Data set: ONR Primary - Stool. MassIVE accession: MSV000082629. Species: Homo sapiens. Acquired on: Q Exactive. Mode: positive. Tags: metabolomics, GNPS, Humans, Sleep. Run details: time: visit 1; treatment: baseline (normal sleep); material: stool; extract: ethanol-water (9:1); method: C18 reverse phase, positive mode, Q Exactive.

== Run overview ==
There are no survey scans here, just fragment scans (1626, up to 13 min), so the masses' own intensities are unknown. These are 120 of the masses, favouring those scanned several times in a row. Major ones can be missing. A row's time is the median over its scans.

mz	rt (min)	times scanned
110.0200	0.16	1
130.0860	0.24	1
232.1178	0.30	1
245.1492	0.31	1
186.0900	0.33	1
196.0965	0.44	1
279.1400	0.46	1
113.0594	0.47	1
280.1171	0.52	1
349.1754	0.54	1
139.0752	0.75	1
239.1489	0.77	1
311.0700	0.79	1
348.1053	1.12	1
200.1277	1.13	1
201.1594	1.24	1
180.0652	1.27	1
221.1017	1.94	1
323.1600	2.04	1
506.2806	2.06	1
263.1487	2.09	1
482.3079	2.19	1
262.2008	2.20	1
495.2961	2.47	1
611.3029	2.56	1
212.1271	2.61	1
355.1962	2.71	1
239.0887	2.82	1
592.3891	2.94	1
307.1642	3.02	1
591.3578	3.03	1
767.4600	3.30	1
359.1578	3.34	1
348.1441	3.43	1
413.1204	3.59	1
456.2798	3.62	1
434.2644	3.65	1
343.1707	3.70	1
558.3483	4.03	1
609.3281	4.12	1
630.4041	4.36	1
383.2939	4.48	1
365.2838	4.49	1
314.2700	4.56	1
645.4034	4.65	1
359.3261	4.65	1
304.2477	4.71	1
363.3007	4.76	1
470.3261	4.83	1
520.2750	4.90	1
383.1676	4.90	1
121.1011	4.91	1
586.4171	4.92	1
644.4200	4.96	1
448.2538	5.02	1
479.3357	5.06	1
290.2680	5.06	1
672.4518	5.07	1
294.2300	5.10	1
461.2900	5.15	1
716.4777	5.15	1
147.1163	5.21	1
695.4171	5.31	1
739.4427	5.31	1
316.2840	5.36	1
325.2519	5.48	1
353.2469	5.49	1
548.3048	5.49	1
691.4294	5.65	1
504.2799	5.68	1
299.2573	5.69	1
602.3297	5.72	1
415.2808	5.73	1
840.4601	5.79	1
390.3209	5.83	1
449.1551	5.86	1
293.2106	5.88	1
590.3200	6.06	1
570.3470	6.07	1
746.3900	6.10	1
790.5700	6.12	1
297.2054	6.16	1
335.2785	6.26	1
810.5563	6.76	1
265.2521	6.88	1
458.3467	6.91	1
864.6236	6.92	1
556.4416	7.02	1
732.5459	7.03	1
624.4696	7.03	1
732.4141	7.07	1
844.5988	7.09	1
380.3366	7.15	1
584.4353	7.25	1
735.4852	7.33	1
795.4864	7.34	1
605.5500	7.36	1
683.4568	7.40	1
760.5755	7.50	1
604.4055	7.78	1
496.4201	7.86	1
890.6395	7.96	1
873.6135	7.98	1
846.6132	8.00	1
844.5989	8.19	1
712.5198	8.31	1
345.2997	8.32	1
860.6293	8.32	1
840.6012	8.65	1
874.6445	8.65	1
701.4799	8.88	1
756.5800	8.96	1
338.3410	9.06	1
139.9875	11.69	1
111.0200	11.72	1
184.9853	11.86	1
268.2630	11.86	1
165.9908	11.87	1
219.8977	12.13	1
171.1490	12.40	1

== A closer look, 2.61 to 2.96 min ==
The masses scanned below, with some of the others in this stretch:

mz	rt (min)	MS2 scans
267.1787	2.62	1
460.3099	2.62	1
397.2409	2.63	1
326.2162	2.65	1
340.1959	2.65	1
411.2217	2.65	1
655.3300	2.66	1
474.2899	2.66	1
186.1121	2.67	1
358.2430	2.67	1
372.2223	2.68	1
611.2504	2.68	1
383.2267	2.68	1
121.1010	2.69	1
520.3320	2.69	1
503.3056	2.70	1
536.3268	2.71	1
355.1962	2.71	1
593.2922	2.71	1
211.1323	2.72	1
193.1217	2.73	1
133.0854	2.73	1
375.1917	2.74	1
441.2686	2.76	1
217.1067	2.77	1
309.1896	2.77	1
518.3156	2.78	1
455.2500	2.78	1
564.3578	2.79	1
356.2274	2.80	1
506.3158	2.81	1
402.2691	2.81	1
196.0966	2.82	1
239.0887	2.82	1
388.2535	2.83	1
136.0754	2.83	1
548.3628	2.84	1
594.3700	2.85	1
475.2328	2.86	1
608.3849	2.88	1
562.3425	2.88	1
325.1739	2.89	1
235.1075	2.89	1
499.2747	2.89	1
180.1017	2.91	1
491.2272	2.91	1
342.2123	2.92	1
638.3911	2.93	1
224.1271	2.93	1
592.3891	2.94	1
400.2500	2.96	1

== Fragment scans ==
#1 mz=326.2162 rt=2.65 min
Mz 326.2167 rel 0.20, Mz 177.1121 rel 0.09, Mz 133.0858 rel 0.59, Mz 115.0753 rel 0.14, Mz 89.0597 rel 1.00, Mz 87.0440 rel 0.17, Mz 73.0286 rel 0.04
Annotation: Ion C14H32NO7+, likely [M+NH4]+ of C14H28O7; structure open.
Ranked candidates: 21-Crown-7, C1COCCOCCOCCOCCOCCOCCO1 as [M+NH4]+ (0.45) | C=COCCOCCOCCOCCOCCOCCO as [M+NH4]+ (0.12) | 2-methyl-1,3,6,9,12,15,18-heptaoxacycloicosane, CC1OCCOCCOCCOCCOCCOCCO1 as [M+NH4]+ (0.07) | NCCOCCOCCOCCOCCOCCOCCO as [M+H]+ (0.03) | something else (0.33)
Peak formulas, by exact mass: 73.0286 C3H5O2+ | 87.0440 C4H7O2+ | 89.0597 C4H9O2+ | 115.0753 C6H11O2+ | 177.1121 C8H17O4+ | 326.2167 C14H32NO7+ (precursor)

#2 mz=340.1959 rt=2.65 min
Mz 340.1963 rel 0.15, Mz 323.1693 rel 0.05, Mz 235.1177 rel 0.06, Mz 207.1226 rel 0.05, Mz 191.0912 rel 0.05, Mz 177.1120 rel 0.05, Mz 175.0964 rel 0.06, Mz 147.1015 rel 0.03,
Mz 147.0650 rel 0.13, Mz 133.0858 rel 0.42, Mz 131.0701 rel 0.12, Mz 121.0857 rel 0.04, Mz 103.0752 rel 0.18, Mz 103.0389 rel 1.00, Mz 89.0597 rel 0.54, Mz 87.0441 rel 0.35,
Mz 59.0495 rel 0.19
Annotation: Tentatively 1,4,7,10,13,16,19-heptaoxacyclohenicosan-2-one, O=C1COCCOCCOCCOCCOCCOCCO1 (C14H26O8, [M+NH4]+).
Ranked candidates for C14H26O8 [M+NH4]+: 1,4,7,10,13,16,19-heptaoxacyclohenicosan-2-one, O=C1COCCOCCOCCOCCOCCOCCO1 (0.64) | something else (0.36)
Peak formulas, by exact mass: 59.0495 C3H7O+ | 87.0441 C4H7O2+ | 89.0597 C4H9O2+ | 103.0389 C4H7O3+ | 103.0752 C5H11O2+ | 121.0857 C5H13O3+ | 131.0701 C6H11O3+ | 147.0650 C6H11O4+ | 175.0964 C8H15O4+ | 177.1120 C8H17O4+ | 191.0912 C8H15O5+ | 207.1226 C9H19O5+ | 235.1177 C10H19O6+ | 323.1693 C14H27O8+ (loss of NH3) | 340.1963 C14H30NO8+ (precursor)

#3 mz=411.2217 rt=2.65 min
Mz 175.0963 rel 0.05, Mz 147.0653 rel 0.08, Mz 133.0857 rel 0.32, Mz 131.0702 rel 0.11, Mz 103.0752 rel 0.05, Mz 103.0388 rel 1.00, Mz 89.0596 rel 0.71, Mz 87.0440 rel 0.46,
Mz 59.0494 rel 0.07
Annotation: Ion C18H35O10+, likely [M+H]+ of C18H34O10; structure open.
Ranked candidates for C18H34O10 [M+H]+: O=C1COCCOCCOCCOCCOCCOCCOCCOCCO1 (in silico) (0.15) | something else (0.85)
Peak formulas, by exact mass: 59.0494 C3H7O+ | 87.0440 C4H7O2+ | 89.0596 C4H9O2+ | 103.0388 C4H7O3+ | 103.0752 C5H11O2+ | 131.0702 C6H11O3+ | 147.0653 C6H11O4+ | 175.0963 C8H15O4+

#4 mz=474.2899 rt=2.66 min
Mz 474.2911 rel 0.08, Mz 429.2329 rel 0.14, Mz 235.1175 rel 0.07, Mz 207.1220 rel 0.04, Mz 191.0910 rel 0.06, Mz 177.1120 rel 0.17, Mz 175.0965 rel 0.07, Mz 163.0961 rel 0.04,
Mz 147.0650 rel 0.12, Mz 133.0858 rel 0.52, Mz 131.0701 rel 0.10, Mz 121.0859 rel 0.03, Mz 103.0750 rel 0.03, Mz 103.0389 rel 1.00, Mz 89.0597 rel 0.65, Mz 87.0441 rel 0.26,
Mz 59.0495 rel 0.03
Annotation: Ion C20H44NO11+, likely [M+NH4]+ of C20H40O11; structure open.
Ranked candidates for C20H40O11 [M+NH4]+: CCOC(=O)COCCOCCOCCOCCOCCOCCOCCOCCO (in silico) (0.19) | something else (0.81)
Peak formulas, by exact mass: 87.0441 C4H7O2+ | 89.0597 C4H9O2+ | 103.0389 C4H7O3+ | 131.0701 C6H11O3+ | 147.0650 C6H11O4+ | 175.0965 C8H15O4+ | 177.1120 C8H17O4+ | 191.0910 C8H15O5+ | 207.1220 C9H19O5+ | 235.1175 C10H19O6+ | 429.2329 C18H37O11+ (loss of C2H7N) | 474.2911 C20H44NO11+ (precursor)

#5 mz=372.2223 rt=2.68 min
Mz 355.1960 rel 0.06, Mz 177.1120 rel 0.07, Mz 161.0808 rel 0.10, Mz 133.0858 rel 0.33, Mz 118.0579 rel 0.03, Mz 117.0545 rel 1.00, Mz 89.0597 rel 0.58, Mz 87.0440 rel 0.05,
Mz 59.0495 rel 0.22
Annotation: Likely COC(=O)COCCOCCOCCOCCOCCOCCO (C15H30O9, [M+NH4]+). Likely class: Carboxylic acids and derivatives.
Ranked candidates for C15H30O9 [M+NH4]+: COC(=O)COCCOCCOCCOCCOCCOCCO (0.73) | O=C(O)CCOCCOCCOCCOCCOCCOCCO (0.05) | something else (0.22)
Peak formulas, by exact mass: 59.0495 C3H7O+ | 87.0440 C4H7O2+ | 89.0597 C4H9O2+ from *CCOCCO | 117.0545 C5H9O3+ | 161.0808 C7H13O4+ | 177.1120 C8H17O4+ from *CCOCCOCCOCCO | 355.1960 C15H31O9+ (loss of NH3)

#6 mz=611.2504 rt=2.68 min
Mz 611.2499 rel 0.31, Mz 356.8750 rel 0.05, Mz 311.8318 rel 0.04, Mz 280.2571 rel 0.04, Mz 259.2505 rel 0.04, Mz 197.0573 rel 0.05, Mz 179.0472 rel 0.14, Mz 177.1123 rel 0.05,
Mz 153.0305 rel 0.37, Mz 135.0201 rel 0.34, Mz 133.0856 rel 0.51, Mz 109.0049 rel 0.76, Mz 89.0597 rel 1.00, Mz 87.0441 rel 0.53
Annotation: Fragments with one fitting formula: 89.0597 C4H9O2+, 87.0441 C4H7O2+.

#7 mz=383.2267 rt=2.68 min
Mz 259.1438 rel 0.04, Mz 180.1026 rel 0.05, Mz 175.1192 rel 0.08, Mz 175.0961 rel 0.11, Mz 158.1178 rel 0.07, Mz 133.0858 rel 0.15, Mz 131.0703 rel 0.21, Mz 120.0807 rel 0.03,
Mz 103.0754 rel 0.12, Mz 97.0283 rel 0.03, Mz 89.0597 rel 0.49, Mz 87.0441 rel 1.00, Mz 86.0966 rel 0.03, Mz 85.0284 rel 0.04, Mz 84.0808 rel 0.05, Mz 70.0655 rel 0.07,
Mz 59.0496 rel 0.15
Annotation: Ion C17H35O9+, likely [M+H]+ of C17H34O9; structure open.
Ranked candidates for C17H34O9 [M+H]+: COCCOCCOCCOCCOCCOCCOCCC(=O)OC (0.13) | 2-methoxy-1,4,7,10,13,16,19,22-octaoxacyclotetracosane, COC1COCCOCCOCCOCCOCCOCCOCCO1 (0.06) | something else (0.81)
Peak formulas, by exact mass: 59.0496 C3H7O+ | 87.0441 C4H7O2+ | 89.0597 C4H9O2+ | 103.0754 C5H11O2+ | 131.0703 C6H11O3+ | 175.0961 C8H15O4+

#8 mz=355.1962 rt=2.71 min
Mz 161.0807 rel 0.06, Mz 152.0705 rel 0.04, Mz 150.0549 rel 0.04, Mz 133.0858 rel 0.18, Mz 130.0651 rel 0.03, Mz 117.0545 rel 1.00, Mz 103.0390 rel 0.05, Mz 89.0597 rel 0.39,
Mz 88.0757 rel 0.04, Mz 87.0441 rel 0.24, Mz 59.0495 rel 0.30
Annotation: Elutes with scan 5, and together they fit one molecule, C15H30O9, as [M+NH4]+ there and [M+H]+ here. Tentatively COC(=O)COCCOCCOCCOCCOCCOCCO (C15H30O9, [M+H]+). Likely class: Carboxylic acids and derivatives.
Ranked candidates for C15H30O9 [M+H]+: COC(=O)COCCOCCOCCOCCOCCOCCO (0.61) | something else (0.39)
Peak formulas, by exact mass: 59.0495 C3H7O+ | 87.0441 C4H7O2+ | 89.0597 C4H9O2+ | 103.0390 C4H7O3+ | 117.0545 C5H9O3+ | 161.0807 C7H13O4+

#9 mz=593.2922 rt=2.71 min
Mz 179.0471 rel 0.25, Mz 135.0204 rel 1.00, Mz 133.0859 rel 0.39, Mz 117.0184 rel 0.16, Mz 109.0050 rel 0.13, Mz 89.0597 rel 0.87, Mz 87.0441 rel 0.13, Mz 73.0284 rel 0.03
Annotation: Tentative formulas, best first: C29H46NaO11+, score 0.64. If right, neutral C29H46O11, [M+Na]+. Under C29H46NaO11+: assigned product ions: 179.0471 C11H8NaO+, 117.0184 C4H5O4+, 89.0597 C4H9O2+, 87.0441 C4H7O2+.

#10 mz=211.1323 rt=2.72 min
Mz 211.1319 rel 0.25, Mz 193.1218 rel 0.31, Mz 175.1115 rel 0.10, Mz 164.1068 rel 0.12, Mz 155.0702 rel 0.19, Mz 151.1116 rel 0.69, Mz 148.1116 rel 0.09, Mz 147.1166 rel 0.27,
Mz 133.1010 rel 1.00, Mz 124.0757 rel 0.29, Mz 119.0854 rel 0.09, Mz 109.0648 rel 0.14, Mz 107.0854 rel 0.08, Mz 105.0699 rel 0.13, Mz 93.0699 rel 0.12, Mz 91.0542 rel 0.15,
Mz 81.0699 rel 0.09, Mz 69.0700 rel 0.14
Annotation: [M+H]+ of Jasmonic acid (C12H18O3); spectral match. CCC=CCC1C(=O)CCC1CC(=O)O Stereochemistry is not determined. Compound class: Fatty Acyls.
Peak formulas, by exact mass: 69.0700 C5H9+ from *CC=CCC | 81.0699 C6H9+ | 91.0542 C7H7+ | 93.0699 C7H9+ | 105.0699 C8H9+ | 107.0854 C8H11+ | 109.0648 C7H9O+ | 119.0854 C9H11+ (loss of C3H8O3) | 147.1166 C11H15+ (loss of CH2O2 + H2O) | 151.1116 C10H15O+ from *C1CCC(=O)C1CC=CCC | 155.0702 C8H11O3+ from *CC1C(=O)CCC1CC(=O)O | 175.1115 C12H15O+ (loss of 2 H2O) | 193.1218 C12H17O2+ (loss of H2O) | 211.1319 C12H19O3+ (precursor)

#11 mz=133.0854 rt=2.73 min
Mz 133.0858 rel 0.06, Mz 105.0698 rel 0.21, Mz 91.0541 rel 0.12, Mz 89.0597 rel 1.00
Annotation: The ion is C6H13O3+. Possibly formed in the source.
Peak formulas, by exact mass: 89.0597 C4H9O2+ (loss of C2H4O)

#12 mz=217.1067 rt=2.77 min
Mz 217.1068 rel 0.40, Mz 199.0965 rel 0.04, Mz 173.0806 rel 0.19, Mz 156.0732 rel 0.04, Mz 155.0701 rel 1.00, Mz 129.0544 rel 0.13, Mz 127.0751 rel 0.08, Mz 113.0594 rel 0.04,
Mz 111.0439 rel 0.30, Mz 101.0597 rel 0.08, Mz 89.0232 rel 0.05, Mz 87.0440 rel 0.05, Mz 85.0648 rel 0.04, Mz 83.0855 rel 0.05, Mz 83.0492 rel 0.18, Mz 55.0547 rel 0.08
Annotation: The ion is C10H17O5+.
Peak formulas, by exact mass: 55.0547 C4H7+ | 83.0492 C5H7O+ | 83.0855 C6H11+ | 85.0648 C5H9O+ | 87.0440 C4H7O2+ | 89.0232 C3H5O3+ | 101.0597 C5H9O2+ | 111.0439 C6H7O2+ | 127.0751 C7H11O2+ (loss of C3H6O3) | 129.0544 C6H9O3+ (loss of C4H8O2) | 155.0701 C8H11O3+ (loss of C2H6O2) | 173.0806 C8H13O4+ (loss of C2H4O) | 199.0965 C10H15O4+ (loss of H2O) | 217.1068 C10H17O5+ (precursor)

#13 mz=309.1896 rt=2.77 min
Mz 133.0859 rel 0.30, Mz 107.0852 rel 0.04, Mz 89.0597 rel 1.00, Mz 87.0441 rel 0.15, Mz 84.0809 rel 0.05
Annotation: Ion C14H29O7+, likely [M+H]+ of C14H28O7; structure open.
Ranked candidates: 21-Crown-7, C1COCCOCCOCCOCCOCCOCCO1 as [M+H]+ (0.41) | heptaethylene glycol, OCCOCCOCCOCCOCCOCCOCCO as [M+H-H2O]+ (0.40) | something else (0.19)
Peak formulas, by exact mass: 87.0441 C4H7O2+ | 89.0597 C4H9O2+

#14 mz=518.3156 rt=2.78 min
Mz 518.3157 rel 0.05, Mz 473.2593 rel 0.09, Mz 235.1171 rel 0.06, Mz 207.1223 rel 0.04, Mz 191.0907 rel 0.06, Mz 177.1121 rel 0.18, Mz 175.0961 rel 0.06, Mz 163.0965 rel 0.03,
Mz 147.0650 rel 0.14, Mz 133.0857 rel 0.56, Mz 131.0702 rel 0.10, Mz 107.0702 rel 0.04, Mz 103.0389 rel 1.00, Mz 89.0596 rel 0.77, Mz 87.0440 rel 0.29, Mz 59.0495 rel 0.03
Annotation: Ion C22H48NO12+, likely [M+NH4]+ of C22H44O12; structure open. Likely class: Carboxylic acids and derivatives.
Ranked candidates for C22H44O12 [M+NH4]+: CCOC(=O)COCCOCCOCCOCCOCCOCCOCCOCCOCCO (in silico) (0.20) | COC(=O)CCOCCOCCOCCOCCOCCOCCOCCOCCOCCO (0.03) | something else (0.77)
Peak formulas, by exact mass: 87.0440 C4H7O2+ | 89.0596 C4H9O2+ | 103.0389 C4H7O3+ | 131.0702 C6H11O3+ | 147.0650 C6H11O4+ | 175.0961 C8H15O4+ | 177.1121 C8H17O4+ | 191.0907 C8H15O5+ | 207.1223 C9H19O5+ | 235.1171 C10H19O6+ | 473.2593 C20H41O12+ (loss of C2H7N) | 518.3157 C22H48NO12+ (precursor)

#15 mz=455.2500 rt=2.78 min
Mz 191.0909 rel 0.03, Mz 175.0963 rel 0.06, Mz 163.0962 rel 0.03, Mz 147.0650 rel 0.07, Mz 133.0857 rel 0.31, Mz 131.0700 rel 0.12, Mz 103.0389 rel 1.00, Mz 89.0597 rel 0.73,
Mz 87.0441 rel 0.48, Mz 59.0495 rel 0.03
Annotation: The ion is C20H39O11+.
Ranked candidates for C20H38O11 [M+H]+: O=C1COCCOCCOCCOCCOCCOCCOCCOCCOCCO1 (in silico) (0.13) | COC(=O)CCOCCOCCOCCOCCOCCOCCOCCC(=O)OC (0.09) | something else (0.78)
Peak formulas, by exact mass: 87.0441 C4H7O2+ | 89.0597 C4H9O2+ | 103.0389 C4H7O3+ | 131.0700 C6H11O3+ | 147.0650 C6H11O4+ | 175.0963 C8H15O4+

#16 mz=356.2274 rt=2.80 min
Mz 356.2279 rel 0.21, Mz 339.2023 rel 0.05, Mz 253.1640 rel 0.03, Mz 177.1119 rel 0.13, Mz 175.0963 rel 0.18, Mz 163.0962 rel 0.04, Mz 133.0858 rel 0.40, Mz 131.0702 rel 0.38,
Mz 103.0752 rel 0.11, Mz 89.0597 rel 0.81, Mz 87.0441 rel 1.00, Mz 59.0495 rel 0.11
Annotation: Ion C15H34NO8+, likely [M+NH4]+ of C15H30O8; structure open.
Ranked candidates for C15H30O8 [M+NH4]+: COCCOCCOCCOCCOCCOCCC(=O)OC (0.40) | COCCOCCOCCOCCOCCOCCOCC=O (0.04) | something else (0.56)
Peak formulas, by exact mass: 59.0495 C3H7O+ | 87.0441 C4H7O2+ | 89.0597 C4H9O2+ | 103.0752 C5H11O2+ | 131.0702 C6H11O3+ | 175.0963 C8H15O4+ | 177.1119 C8H17O4+ | 356.2279 C15H34NO8+ (precursor)

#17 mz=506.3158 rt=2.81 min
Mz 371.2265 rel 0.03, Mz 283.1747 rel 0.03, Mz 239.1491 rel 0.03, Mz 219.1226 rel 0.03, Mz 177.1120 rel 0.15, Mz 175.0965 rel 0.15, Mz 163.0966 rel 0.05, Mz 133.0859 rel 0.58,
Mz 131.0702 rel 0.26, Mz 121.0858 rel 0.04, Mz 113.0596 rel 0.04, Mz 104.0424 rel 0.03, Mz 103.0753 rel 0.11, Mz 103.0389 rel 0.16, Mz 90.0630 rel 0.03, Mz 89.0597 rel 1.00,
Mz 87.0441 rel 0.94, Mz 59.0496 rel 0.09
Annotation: Ion C21H48NO12+, likely [M+NH4]+ of C21H44O12; structure open. Likely class: Organooxygen compounds.
Peak formulas, by exact mass: 59.0496 C3H7O+ | 87.0441 C4H7O2+ | 89.0597 C4H9O2+ | 103.0389 C4H7O3+ | 103.0753 C5H11O2+ | 113.0596 C6H9O2+ | 131.0702 C6H11O3+ | 163.0966 C7H15O4+ | 175.0965 C8H15O4+ | 177.1120 C8H17O4+

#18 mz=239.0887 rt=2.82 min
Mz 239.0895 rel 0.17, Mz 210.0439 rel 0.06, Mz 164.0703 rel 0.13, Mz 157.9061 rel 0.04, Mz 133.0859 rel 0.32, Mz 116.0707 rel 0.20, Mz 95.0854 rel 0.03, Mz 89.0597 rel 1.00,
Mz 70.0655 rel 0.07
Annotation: Ion C10H16NaO5+, likely [M+Na]+ of C10H16O5; structure open. Another ion of the same compound would help confirm this.
Peak formulas, by exact mass: 89.0597 C4H9O2+ | 239.0895 C10H16NaO5+ (precursor)

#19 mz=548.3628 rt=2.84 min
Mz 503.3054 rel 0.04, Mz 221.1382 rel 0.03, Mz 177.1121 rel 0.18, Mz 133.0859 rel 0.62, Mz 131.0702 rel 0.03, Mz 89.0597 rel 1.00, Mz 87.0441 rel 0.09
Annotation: Ion C24H54NO12+, likely [M+NH4]+ of C24H50O12; structure open. Likely class: Organooxygen compounds.
Ranked candidates for C24H50O12 [M+NH4]+: CCOCCOCCOCCOCCOCCOCCOCCOCCOCCOCCOCCO (in silico) (0.13) | something else (0.87)
Peak formulas, by exact mass: 87.0441 C4H7O2+ | 89.0597 C4H9O2+ | 177.1121 C8H17O4+ | 503.3054 C22H47O12+ (loss of C2H7N)

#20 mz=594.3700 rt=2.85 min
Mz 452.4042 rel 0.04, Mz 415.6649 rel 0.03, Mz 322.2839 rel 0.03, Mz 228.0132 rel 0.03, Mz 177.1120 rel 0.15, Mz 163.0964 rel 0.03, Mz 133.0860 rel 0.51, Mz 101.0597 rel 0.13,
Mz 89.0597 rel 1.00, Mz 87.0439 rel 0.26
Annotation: Ion C25H56NO14+, likely [M+NH4]+ of C25H52O14; structure open. Likely class: Glycerolipids.
Ranked candidates for C25H52O14 [M+NH4]+: OCCOCCOCCOCCOCCOCCOCC(O)COCCOCCOCCOCCOCCO (in silico) (0.07) | OCCOCCOCCOCCOCCOCCOCCOCCOCCOCCOCCOCC(O)CO (in silico) (0.05) | COC(O)COCCOCCOCCOCCOCCOCCOCCOCCOCCOCCOCCO (0.04) | OCCOCCOCCOCCOCCOCCOCCOCC(O)COCCOCCOCCOCCO (in silico) (0.03) | something else (0.81)
Peak formulas, by exact mass: 87.0439 C4H7O2+ | 89.0597 C4H9O2+ | 101.0597 C5H9O2+ | 177.1120 C8H17O4+

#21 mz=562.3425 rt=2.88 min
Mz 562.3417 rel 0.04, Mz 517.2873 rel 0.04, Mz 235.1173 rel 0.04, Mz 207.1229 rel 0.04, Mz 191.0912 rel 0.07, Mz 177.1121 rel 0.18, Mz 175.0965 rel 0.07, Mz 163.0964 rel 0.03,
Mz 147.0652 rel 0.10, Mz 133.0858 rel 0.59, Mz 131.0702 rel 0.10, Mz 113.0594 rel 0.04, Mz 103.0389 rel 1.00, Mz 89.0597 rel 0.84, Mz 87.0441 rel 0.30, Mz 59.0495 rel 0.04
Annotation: Ion C24H52NO13+, likely [M+NH4]+ of C24H48O13; structure open. Likely class: Carboxylic acids and derivatives.
Ranked candidates for C24H48O13 [M+NH4]+: CCOC(=O)COCCOCCOCCOCCOCCOCCOCCOCCOCCOCCO (in silico) (0.19) | COC(=O)CCOCCOCCOCCOCCOCCOCCOCCOCCOCCOCCO (0.03) | something else (0.78)
Peak formulas, by exact mass: 87.0441 C4H7O2+ | 89.0597 C4H9O2+ | 103.0389 C4H7O3+ | 113.0594 C6H9O2+ | 131.0702 C6H11O3+ | 147.0652 C6H11O4+ | 175.0965 C8H15O4+ | 177.1121 C8H17O4+ | 191.0912 C8H15O5+ | 207.1229 C9H19O5+ | 562.3417 C24H52NO13+ (precursor)

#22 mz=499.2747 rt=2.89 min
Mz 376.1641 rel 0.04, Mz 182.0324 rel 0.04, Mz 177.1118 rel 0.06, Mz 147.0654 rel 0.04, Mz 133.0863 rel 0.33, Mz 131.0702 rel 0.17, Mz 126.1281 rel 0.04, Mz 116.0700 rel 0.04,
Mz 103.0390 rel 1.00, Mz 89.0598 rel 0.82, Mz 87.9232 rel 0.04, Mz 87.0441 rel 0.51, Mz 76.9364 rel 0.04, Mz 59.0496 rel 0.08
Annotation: Ion C22H43O12+, likely [M+H]+ of C22H42O12; structure open.
Ranked candidates for C22H42O12 [M+H]+: O=C1COCCOCCOCCOCCOCCOCCOCCOCCOCCOCCO1 (in silico) (0.15) | CC(C)(C)OC(=O)COCCOCCOCCOCCOCCOCCOCCOCC(=O)O (0.07) | something else (0.78)
Peak formulas, by exact mass: 59.0496 C3H7O+ | 87.0441 C4H7O2+ | 89.0598 C4H9O2+ | 103.0390 C4H7O3+ | 131.0702 C6H11O3+ | 147.0654 C6H11O4+ | 177.1118 C8H17O4+

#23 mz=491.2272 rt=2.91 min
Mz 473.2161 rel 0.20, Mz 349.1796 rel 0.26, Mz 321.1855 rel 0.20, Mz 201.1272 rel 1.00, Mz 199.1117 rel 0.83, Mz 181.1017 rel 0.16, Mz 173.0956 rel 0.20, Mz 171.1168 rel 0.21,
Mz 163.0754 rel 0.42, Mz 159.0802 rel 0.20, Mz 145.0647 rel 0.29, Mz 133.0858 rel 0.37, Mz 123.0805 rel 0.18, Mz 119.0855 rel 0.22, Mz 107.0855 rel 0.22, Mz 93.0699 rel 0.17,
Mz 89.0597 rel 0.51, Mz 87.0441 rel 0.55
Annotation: Ion C26H35O9+, likely [M+H]+ of C26H34O9; structure open.
Peak formulas, by exact mass: 87.0441 C4H7O2+ | 89.0597 C4H9O2+ | 93.0699 C7H9+ | 107.0855 C8H11+ | 119.0855 C9H11+ | 123.0805 C8H11O+ | 145.0647 C10H9O+ | 159.0802 C11H11O+ | 163.0754 C10H11O2+ | 171.1168 C13H15+ | 173.0956 C12H13O+ | 181.1017 C14H13+ | 199.1117 C14H15O+ | 201.1272 C14H17O+ | 321.1855 C22H25O2+ | 349.1796 C23H25O3+ | 473.2161 C26H33O8+ (loss of H2O)

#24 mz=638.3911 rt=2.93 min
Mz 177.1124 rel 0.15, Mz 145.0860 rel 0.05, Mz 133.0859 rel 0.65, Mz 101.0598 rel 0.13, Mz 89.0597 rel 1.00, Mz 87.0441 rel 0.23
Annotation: Fragments with one fitting formula: 101.0598 C5H9O2+, 89.0597 C4H9O2+, 87.0441 C4H7O2+.

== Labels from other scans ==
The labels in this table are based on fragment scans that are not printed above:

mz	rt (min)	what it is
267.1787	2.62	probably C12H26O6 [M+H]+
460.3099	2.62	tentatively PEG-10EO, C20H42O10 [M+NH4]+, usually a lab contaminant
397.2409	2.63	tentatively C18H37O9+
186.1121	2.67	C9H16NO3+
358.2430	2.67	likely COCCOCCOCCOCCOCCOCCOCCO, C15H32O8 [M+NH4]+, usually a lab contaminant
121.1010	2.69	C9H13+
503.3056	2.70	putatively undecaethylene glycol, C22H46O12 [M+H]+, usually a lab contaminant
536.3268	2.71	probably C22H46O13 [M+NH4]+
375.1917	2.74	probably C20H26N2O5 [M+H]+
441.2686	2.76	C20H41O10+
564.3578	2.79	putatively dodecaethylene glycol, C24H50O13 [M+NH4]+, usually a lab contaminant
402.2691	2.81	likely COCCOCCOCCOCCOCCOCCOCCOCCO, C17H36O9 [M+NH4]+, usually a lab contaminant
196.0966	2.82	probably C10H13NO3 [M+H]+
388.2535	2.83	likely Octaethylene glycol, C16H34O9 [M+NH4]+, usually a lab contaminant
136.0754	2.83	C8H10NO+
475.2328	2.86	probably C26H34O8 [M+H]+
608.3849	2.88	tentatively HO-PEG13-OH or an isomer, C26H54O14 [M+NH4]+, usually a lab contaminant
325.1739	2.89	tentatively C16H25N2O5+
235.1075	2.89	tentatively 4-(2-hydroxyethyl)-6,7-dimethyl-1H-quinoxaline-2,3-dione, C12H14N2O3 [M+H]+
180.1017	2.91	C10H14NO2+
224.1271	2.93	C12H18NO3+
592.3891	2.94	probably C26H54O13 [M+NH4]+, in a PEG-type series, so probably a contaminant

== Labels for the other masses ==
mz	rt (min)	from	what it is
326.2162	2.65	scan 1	probably C14H28O7 [M+NH4]+
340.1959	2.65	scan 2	tentatively 1,4,7,10,13,16,19-heptaoxacyclohenicosan-2-one, C14H26O8 [M+NH4]+, usually a lab contaminant
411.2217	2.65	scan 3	probably C18H34O10 [M+H]+, in a PEG-type series, so probably a contaminant
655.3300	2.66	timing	probably [2M+K]+ of the molecule that gives 326.2162 (C14H28O7)
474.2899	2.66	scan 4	probably C20H40O11 [M+NH4]+, in a PEG-type series, so probably a contaminant
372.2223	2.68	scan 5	likely COC(=O)COCCOCCOCCOCCOCCOCCO, C15H30O9 [M+NH4]+, usually a lab contaminant
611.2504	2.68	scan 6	unknown
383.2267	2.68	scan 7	probably C17H34O9 [M+H]+
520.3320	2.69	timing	probably [M+NH4]+ of the molecule that gives 503.3056 (putatively undecaethylene glycol), usually a lab contaminant
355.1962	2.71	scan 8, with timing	probably [M+H]+ of the molecule that gives 372.2223 (likely COC(=O)COCCOCCOCCOCCOCCOCCO), usually a lab contaminant
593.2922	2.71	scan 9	unknown
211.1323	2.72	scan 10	putatively Jasmonic acid, C12H18O3 [M+H]+
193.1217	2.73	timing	probably [M+H-H2O]+ of the molecule that gives 211.1323 (putatively Jasmonic acid)
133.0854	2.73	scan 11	C6H13O3+
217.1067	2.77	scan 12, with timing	probably [M+H]+ of the molecule that gives 239.0887 (C10H16O5)
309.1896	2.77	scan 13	probably C14H28O7 [M+H]+
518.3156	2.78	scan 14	probably C22H44O12 [M+NH4]+, in a PEG-type series, so probably a contaminant
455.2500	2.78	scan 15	C20H39O11+
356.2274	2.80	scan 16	probably C15H30O8 [M+NH4]+
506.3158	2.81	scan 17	probably C21H44O12 [M+NH4]+
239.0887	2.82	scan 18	probably C10H16O5 [M+Na]+
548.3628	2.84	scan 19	probably C24H50O12 [M+NH4]+, in a PEG-type series, so probably a contaminant
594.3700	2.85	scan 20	probably C25H52O14 [M+NH4]+
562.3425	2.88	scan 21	probably C24H48O13 [M+NH4]+, in a PEG-type series, so probably a contaminant
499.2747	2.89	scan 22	probably C22H42O12 [M+H]+
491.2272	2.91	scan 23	probably C26H34O9 [M+H]+
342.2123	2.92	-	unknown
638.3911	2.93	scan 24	unknown
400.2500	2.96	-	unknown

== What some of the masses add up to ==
- At 2.65 min, 2 masses probably come from one molecule, C14H28O7: 326.2162 [M+NH4]+ and 655.3300 [2M+K]+.
- At 2.68 min, 2 masses probably come from one molecule, likely COC(=O)COCCOCCOCCOCCOCCOCCO (C15H30O9), usually a lab contaminant: 372.2223 [M+NH4]+ and 355.1962 [M+H]+.
- At 2.70 min, 2 masses probably come from one molecule, putatively undecaethylene glycol (C22H46O12), usually a lab contaminant: 503.3056 [M+H]+ and 520.3320 [M+NH4]+.
- At 2.72 min, 2 masses probably come from one molecule, putatively Jasmonic acid (C12H18O3): 211.1323 [M+H]+ and 193.1217 [M+H-H2O]+.
- At 2.82 min, 2 masses probably come from one molecule, C10H16O5: 239.0887 [M+Na]+ and 217.1067 [M+H]+.